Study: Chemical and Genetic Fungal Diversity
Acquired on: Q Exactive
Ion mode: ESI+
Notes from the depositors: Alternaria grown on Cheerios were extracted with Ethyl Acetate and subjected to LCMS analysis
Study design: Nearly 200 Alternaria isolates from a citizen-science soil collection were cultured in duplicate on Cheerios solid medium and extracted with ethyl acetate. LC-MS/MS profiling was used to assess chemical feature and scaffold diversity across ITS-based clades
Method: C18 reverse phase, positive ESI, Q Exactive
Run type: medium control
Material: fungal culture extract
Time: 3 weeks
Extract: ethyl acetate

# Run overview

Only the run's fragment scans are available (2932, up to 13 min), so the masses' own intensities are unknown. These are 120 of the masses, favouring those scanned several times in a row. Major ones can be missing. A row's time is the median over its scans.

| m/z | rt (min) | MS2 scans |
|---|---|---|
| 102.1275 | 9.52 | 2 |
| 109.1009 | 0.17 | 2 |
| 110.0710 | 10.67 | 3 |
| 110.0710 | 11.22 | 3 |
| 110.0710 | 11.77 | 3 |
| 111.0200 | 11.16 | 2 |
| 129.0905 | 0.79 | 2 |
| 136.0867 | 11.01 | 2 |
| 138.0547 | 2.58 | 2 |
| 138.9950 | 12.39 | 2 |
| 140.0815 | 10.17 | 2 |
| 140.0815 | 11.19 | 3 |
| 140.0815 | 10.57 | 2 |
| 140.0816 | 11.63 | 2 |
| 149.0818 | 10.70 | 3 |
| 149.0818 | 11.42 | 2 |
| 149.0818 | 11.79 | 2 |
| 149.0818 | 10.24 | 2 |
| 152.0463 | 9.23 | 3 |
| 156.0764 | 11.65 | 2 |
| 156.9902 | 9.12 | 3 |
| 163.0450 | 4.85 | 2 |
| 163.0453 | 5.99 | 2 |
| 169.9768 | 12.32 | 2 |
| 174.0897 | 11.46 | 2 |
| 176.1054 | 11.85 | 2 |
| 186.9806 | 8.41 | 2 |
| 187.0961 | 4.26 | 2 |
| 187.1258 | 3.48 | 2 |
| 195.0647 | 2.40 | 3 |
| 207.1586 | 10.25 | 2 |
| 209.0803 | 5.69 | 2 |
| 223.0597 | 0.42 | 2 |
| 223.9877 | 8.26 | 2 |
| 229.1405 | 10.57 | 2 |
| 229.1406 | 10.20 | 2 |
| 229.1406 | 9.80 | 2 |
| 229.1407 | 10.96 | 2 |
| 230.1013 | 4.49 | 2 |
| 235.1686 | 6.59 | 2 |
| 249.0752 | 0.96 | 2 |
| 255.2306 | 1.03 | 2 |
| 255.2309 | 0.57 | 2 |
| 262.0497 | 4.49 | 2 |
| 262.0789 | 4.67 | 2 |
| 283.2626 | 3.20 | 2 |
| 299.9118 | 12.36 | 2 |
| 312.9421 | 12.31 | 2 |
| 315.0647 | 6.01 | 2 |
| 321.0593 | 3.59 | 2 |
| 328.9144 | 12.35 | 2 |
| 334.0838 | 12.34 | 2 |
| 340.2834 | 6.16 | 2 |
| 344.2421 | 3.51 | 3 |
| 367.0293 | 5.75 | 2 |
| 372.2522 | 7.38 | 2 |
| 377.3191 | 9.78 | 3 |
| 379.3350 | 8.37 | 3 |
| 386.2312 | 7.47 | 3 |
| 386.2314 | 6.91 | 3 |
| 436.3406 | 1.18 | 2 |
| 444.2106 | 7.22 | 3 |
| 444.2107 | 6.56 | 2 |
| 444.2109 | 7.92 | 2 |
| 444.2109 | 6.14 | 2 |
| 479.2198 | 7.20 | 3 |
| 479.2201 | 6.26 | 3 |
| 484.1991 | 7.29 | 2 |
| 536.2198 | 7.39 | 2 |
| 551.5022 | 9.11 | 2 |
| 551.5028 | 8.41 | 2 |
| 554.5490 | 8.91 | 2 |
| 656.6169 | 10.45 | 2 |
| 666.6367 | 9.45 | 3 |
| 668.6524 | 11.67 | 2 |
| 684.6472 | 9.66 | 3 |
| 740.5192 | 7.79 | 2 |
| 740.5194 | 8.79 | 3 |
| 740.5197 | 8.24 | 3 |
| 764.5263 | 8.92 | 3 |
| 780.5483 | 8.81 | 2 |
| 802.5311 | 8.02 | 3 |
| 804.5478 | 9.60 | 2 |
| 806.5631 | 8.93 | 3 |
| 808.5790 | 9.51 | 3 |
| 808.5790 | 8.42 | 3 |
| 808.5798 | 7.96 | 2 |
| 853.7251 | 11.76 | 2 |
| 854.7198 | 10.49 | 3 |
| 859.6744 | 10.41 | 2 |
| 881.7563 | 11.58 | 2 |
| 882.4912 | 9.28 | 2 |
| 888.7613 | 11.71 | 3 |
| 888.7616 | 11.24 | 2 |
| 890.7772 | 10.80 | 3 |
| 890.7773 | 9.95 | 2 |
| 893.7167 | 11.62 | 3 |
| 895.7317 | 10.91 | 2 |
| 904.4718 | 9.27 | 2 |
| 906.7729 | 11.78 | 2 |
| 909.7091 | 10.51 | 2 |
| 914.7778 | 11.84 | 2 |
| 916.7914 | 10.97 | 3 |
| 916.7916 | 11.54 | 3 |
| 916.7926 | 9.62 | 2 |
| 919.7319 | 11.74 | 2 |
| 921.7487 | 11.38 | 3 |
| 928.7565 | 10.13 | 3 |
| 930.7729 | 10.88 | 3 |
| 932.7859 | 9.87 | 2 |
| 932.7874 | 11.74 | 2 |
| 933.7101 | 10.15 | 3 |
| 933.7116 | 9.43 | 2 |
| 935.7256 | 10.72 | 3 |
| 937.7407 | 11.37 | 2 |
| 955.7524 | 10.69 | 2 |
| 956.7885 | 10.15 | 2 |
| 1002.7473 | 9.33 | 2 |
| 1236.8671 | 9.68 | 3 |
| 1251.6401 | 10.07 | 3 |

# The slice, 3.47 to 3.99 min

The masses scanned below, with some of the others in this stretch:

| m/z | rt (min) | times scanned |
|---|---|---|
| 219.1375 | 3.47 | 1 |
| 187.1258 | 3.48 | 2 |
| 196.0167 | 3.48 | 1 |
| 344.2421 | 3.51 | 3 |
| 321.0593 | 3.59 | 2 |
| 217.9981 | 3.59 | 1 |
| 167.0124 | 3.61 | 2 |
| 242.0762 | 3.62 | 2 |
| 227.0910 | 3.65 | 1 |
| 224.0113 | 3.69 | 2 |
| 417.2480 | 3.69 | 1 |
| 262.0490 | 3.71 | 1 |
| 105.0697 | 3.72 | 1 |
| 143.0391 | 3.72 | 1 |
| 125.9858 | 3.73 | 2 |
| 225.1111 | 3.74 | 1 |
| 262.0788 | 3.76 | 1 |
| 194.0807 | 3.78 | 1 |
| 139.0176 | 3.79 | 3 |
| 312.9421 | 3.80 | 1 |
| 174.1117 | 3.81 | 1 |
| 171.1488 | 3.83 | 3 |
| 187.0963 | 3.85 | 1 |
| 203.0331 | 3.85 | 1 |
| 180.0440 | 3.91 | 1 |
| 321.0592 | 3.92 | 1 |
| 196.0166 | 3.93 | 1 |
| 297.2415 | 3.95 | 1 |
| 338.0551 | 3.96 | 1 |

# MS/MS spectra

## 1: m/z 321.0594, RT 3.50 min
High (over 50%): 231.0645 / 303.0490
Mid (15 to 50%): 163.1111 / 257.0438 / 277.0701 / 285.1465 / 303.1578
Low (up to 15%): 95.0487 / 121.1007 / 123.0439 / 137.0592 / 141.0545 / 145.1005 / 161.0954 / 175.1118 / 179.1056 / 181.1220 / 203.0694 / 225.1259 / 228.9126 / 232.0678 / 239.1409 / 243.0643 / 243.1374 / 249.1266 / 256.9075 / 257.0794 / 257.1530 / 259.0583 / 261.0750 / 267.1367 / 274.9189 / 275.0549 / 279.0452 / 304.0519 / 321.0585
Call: [M+H]+ of C15H12O8; a weak lead is alternarian acid, COc1cc(O)c(C(=O)O)c(-c2c(C)cc(C(=O)O)oc2=O)c1 or something close to it. Estimated probability 0.67.
Peak assignments:
- m/z 321.0585 C15H13O8+ precursor
- m/z 303.0490 C15H11O7+ (loss of H2O)
- m/z 277.0701 C14H13O6+ (loss of CO2)
- m/z 275.0549 C14H11O6+ (loss of CH2O2)
- m/z 257.0438 C14H9O5+ (loss of CH2O2 + H2O)
- m/z 231.0645 C13H11O4+ (loss of C2H2O4)
- m/z 203.0694 C12H11O3+ (loss of C3H2O5)
- m/z 123.0439 C7H7O2+ (loss of C8H6O6)

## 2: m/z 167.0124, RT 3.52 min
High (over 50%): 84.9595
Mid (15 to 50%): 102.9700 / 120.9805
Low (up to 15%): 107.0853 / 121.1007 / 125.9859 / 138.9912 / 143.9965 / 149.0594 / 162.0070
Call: Reads as inorganic or metal-containing ion. Estimated probability 0.80.

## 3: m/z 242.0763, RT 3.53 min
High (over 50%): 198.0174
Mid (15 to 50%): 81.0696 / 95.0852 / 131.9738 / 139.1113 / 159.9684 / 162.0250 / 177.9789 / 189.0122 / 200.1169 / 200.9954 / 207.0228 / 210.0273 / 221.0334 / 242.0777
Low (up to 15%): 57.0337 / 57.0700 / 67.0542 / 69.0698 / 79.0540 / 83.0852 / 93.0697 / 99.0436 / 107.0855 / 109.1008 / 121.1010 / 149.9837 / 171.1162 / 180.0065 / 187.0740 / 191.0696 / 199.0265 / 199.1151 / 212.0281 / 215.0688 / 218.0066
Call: Low-mass fragments fit 99.0436 C5H7O2+, 57.0700 C4H9+, 57.0337 C3H5O+.

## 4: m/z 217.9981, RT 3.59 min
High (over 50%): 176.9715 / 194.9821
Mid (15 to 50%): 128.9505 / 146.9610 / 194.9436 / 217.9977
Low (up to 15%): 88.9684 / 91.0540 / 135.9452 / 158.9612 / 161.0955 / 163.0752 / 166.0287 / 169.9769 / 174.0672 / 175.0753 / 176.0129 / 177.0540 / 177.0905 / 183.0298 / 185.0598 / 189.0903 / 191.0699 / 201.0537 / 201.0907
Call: Probably not a sample metabolite as such: iron adduct ion, FeC5H10N2O4+. Estimated probability 0.75.

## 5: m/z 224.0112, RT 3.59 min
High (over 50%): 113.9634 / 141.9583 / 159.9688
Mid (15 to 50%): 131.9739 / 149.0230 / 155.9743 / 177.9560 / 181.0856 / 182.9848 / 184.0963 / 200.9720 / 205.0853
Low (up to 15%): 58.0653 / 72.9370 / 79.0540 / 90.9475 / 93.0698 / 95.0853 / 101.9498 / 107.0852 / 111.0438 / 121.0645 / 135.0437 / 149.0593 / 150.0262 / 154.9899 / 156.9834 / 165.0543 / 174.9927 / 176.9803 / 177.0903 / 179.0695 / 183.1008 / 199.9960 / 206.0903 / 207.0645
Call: Probably not a sample metabolite as such: iron adduct ion, FeC7H10N3O2+. Estimated probability 0.88.

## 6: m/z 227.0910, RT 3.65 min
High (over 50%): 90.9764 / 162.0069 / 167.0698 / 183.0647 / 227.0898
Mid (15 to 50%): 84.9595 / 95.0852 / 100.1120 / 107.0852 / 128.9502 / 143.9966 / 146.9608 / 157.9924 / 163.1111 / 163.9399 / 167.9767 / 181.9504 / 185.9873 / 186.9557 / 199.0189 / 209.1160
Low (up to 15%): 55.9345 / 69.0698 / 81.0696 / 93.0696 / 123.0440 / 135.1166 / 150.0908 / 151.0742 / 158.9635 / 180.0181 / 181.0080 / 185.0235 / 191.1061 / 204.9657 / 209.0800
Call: Ion formula probably C11H15O5+. Some main peaks are unassigned, so the spectrum may be mixed.

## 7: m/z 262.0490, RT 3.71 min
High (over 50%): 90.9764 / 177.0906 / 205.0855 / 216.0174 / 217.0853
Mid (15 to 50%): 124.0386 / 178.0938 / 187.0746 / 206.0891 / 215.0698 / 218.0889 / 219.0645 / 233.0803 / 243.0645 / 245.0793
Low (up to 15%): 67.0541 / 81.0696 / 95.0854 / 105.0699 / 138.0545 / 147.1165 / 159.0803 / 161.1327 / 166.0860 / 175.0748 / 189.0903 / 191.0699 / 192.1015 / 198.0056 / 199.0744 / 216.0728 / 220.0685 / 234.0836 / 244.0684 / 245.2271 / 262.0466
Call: Probably not a sample metabolite as such: calcium adduct ion, CaC7H15N4O2Cl+. Estimated probability 0.64.

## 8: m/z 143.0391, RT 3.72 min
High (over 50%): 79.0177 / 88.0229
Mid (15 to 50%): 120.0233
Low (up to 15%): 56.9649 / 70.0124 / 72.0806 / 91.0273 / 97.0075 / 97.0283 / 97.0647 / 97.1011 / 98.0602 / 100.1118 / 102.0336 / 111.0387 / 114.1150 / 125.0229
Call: No confident match or formula.

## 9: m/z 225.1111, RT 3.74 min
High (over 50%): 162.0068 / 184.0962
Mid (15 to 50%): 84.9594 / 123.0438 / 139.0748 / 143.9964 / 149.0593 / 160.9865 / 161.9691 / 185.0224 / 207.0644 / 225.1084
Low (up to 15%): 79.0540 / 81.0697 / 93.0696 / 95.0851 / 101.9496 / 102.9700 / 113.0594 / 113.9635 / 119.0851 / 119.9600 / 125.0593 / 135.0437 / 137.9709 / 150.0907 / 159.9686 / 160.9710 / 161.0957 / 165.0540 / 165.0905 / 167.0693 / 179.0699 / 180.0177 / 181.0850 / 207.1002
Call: Likely formula C12H16O4 ([M+H]+, ion C12H17O4+). Some main peaks are unassigned, so the spectrum may be mixed.

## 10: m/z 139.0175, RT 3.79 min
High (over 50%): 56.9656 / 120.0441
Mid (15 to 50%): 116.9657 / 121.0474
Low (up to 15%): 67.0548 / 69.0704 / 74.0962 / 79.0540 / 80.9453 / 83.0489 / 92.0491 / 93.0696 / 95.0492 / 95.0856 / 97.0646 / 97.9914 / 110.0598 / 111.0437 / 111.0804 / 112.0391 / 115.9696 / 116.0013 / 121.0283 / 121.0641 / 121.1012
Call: Probably not a sample metabolite as such: calcium adduct ion, CaC4H7N2O+. This scan alone may not settle the call. Estimated probability 0.77.

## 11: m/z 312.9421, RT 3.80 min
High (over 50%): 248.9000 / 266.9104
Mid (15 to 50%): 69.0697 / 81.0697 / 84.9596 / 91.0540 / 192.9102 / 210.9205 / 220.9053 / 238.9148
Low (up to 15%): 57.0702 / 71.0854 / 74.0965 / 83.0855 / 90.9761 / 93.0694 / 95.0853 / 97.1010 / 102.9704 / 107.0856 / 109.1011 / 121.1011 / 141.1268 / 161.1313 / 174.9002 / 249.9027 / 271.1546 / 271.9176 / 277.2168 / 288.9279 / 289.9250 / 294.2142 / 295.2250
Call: Reads as inorganic or metal-containing ion. This scan alone may not settle the call. Estimated probability 0.78.

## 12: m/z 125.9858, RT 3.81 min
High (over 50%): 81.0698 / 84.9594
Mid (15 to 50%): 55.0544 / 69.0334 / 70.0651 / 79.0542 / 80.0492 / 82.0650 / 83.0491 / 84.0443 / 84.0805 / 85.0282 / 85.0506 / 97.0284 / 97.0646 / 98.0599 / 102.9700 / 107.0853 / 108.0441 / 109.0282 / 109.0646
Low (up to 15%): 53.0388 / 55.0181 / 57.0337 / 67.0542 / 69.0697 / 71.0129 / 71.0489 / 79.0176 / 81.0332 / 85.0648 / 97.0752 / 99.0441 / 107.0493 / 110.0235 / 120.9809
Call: Low-mass fragments fit 79.0176 C5H3O+.

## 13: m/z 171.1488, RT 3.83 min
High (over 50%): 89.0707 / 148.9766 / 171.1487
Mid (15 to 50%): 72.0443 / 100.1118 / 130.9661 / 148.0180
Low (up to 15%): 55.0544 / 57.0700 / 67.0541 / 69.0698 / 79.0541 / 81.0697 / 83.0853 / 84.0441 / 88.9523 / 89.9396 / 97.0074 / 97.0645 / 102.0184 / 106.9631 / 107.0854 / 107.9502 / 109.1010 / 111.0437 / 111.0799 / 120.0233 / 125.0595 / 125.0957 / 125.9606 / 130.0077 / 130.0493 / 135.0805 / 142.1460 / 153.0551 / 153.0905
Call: Likely formula C9H18N2O ([M+H]+, ion C9H19N2O+).

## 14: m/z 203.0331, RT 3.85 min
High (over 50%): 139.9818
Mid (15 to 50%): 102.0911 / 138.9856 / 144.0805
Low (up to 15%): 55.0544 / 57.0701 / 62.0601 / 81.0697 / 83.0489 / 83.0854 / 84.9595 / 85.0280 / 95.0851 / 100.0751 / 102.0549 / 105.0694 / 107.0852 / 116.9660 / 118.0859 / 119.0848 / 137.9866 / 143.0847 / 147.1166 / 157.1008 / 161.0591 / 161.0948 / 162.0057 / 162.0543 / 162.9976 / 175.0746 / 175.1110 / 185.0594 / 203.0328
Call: Low-mass fragments fit 85.0280 C4H5O2+, 62.0601 C2H8NO+.

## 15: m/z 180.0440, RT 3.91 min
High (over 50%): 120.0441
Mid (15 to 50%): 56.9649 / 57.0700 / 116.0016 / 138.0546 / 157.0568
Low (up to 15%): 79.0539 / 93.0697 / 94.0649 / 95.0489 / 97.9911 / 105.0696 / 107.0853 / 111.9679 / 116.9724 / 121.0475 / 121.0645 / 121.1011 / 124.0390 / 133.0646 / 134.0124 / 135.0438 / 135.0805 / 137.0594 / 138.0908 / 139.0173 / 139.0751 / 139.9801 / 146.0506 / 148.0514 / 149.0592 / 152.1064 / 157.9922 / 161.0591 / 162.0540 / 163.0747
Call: Low-mass fragments fit 57.0700 C4H9+.

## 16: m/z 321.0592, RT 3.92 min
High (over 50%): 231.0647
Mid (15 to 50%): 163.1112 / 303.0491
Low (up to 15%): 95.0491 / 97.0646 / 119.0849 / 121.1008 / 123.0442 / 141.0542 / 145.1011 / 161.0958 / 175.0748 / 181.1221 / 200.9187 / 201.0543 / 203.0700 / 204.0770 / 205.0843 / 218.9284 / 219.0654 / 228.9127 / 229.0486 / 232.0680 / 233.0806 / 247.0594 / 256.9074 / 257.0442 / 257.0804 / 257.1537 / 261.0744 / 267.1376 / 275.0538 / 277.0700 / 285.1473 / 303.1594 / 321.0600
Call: [M+H]+ of C15H12O8; a weak lead is alternarian acid, COc1cc(O)c(C(=O)O)c(-c2c(C)cc(C(=O)O)oc2=O)c1 or something close to it. Estimated probability 0.53.
Peak assignments:
- m/z 321.0600 C15H13O8+ precursor
- m/z 303.0491 C15H11O7+ (loss of H2O)
- m/z 277.0700 C14H13O6+ (loss of CO2)
- m/z 275.0538 C14H11O6+ (loss of CH2O2)
- m/z 257.0442 C14H9O5+ (loss of CH2O2 + H2O)
- m/z 233.0806 C13H13O4+ (loss of C2O4)
- m/z 231.0647 C13H11O4+ (loss of C2H2O4)
- m/z 229.0486 C13H9O4+ (loss of C2H4O4)
- m/z 219.0654 C12H11O4+ (loss of C3H2O4)
- m/z 204.0770 C12H12O3+•
- m/z 203.0700 C12H11O3+ (loss of C3H2O5)
- m/z 201.0543 C12H9O3+ (loss of C3H4O5)
- m/z 175.0748 C11H11O2+ (loss of C4H2O6)
- m/z 123.0442 C7H7O2+ (loss of C8H6O6)
- m/z 95.0491 C6H7O+
Ranked candidates for C15H12O8 [M+H]+:
- alternarian acid, COc1cc(O)c(C(=O)O)c(-c2c(C)cc(C(=O)O)oc2=O)c1: 9%
- Alternatain B, COc1cc(O)c(C(=O)O)c(-c2cc(=O)oc(C(=O)O)c2C)c1: 5%
- other: 86%

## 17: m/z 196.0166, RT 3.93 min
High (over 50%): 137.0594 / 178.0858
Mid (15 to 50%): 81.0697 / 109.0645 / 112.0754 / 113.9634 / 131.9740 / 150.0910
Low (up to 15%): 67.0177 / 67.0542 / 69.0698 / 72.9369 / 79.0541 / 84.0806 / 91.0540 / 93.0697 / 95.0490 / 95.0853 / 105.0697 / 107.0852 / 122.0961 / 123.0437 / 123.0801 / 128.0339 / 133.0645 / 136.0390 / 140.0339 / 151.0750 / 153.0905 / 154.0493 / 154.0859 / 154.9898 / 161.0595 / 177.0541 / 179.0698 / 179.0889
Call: Low-mass fragments fit 123.0437 C7H7O2+, 67.0177 C4H3O+.

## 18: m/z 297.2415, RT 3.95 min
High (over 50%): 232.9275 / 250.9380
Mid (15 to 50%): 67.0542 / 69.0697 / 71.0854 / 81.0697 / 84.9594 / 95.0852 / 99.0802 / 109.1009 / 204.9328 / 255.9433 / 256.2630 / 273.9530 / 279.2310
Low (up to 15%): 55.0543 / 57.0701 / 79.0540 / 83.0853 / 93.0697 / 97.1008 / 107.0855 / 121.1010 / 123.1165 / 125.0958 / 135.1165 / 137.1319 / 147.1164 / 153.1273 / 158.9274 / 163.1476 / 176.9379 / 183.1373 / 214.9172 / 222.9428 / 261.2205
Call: Composition C18H33O3+; not identified further. Estimated probability 0.99.
Peak assignments:
- m/z 279.2310 C18H31O2+ (loss of H2O)
- m/z 261.2205 C18H29O+ (loss of 2 H2O)
- m/z 183.1373 C11H19O2+ (loss of C7H14O)
- m/z 163.1476 C12H19+ (loss of C6H14O3)
- m/z 153.1273 C10H17O+ (loss of C8H16O2)
- m/z 147.1164 C11H15+
- m/z 137.1319 C10H17+ (loss of C8H16O3)
- m/z 135.1165 C10H15+ (loss of C8H18O3)
- m/z 125.0958 C8H13O+ (loss of C10H20O2)
- m/z 123.1165 C9H15+ (loss of C9H18O3)
- m/z 121.1010 C9H13+ (loss of C9H20O3)
- m/z 109.1009 C8H13+ (loss of C10H20O3)
- m/z 107.0855 C8H11+ (loss of C10H22O3)
- m/z 99.0802 C6H11O+ (loss of C12H22O2)
- m/z 97.1008 C7H13+
- m/z 95.0852 C7H11+
- m/z 93.0697 C7H9+
- m/z 83.0853 C6H11+
- m/z 81.0697 C6H9+
- m/z 79.0540 C6H7+
- m/z 71.0854 C5H11+
- m/z 69.0697 C5H9+
- m/z 67.0542 C5H7+
- m/z 57.0701 C4H9+
- m/z 55.0543 C4H7+

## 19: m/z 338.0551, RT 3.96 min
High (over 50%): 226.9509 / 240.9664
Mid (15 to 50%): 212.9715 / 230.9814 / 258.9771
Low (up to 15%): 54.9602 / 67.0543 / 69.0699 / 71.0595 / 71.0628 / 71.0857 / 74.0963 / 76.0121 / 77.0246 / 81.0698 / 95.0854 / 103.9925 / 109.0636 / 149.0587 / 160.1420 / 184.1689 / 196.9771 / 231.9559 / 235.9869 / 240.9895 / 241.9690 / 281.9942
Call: Reads as inorganic or metal-containing ion. Estimated probability 0.80.

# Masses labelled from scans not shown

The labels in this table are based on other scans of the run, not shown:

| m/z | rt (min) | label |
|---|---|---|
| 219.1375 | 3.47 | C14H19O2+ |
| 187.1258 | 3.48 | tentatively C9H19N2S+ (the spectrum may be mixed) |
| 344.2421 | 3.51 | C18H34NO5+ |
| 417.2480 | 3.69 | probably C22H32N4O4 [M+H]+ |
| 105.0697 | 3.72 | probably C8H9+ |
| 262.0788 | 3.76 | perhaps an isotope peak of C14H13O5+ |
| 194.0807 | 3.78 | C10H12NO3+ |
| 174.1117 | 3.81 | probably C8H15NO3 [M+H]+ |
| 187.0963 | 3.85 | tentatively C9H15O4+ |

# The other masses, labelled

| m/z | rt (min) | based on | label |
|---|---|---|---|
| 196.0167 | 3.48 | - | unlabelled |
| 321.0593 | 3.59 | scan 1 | tentatively alternarian acid or an isomer, C15H12O8 [M+H]+ |
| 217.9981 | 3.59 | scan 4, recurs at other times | probably an iron adduct ion (perhaps background, or a peak's tail) |
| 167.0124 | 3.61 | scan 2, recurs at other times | probably an inorganic or metal-containing ion (perhaps background, or a peak's tail) |
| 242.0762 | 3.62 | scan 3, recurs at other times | unlabelled (perhaps background, or a peak's tail) |
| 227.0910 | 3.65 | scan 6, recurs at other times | tentatively C11H15O5+ (the spectrum may be mixed) (perhaps background, or a peak's tail) |
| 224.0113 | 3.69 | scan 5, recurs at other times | probably an iron adduct ion (perhaps background, or a peak's tail) |
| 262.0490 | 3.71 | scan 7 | probably a calcium adduct ion |
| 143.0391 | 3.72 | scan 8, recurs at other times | unlabelled (perhaps background, or a peak's tail) |
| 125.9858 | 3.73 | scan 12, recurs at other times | unlabelled (perhaps background, or a peak's tail) |
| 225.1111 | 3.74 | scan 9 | probably C12H16O4 [M+H]+ (the spectrum may be mixed) |
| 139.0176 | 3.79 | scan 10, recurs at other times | probably a calcium adduct ion (perhaps background, or a peak's tail) |
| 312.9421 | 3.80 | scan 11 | probably an inorganic or metal-containing ion |
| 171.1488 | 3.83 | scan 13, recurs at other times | probably C9H18N2O [M+H]+ (perhaps background, or a peak's tail) |
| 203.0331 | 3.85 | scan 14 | unlabelled |
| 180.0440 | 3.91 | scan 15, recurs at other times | unlabelled (perhaps background, or a peak's tail) |
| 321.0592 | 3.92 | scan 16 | tentatively alternarian acid or an isomer, C15H12O8 [M+H]+ |
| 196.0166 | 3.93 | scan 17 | unlabelled |
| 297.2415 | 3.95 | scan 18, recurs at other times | C18H33O3+ (perhaps background, or a peak's tail) |
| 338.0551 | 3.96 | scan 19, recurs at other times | probably an inorganic or metal-containing ion (perhaps background, or a peak's tail) |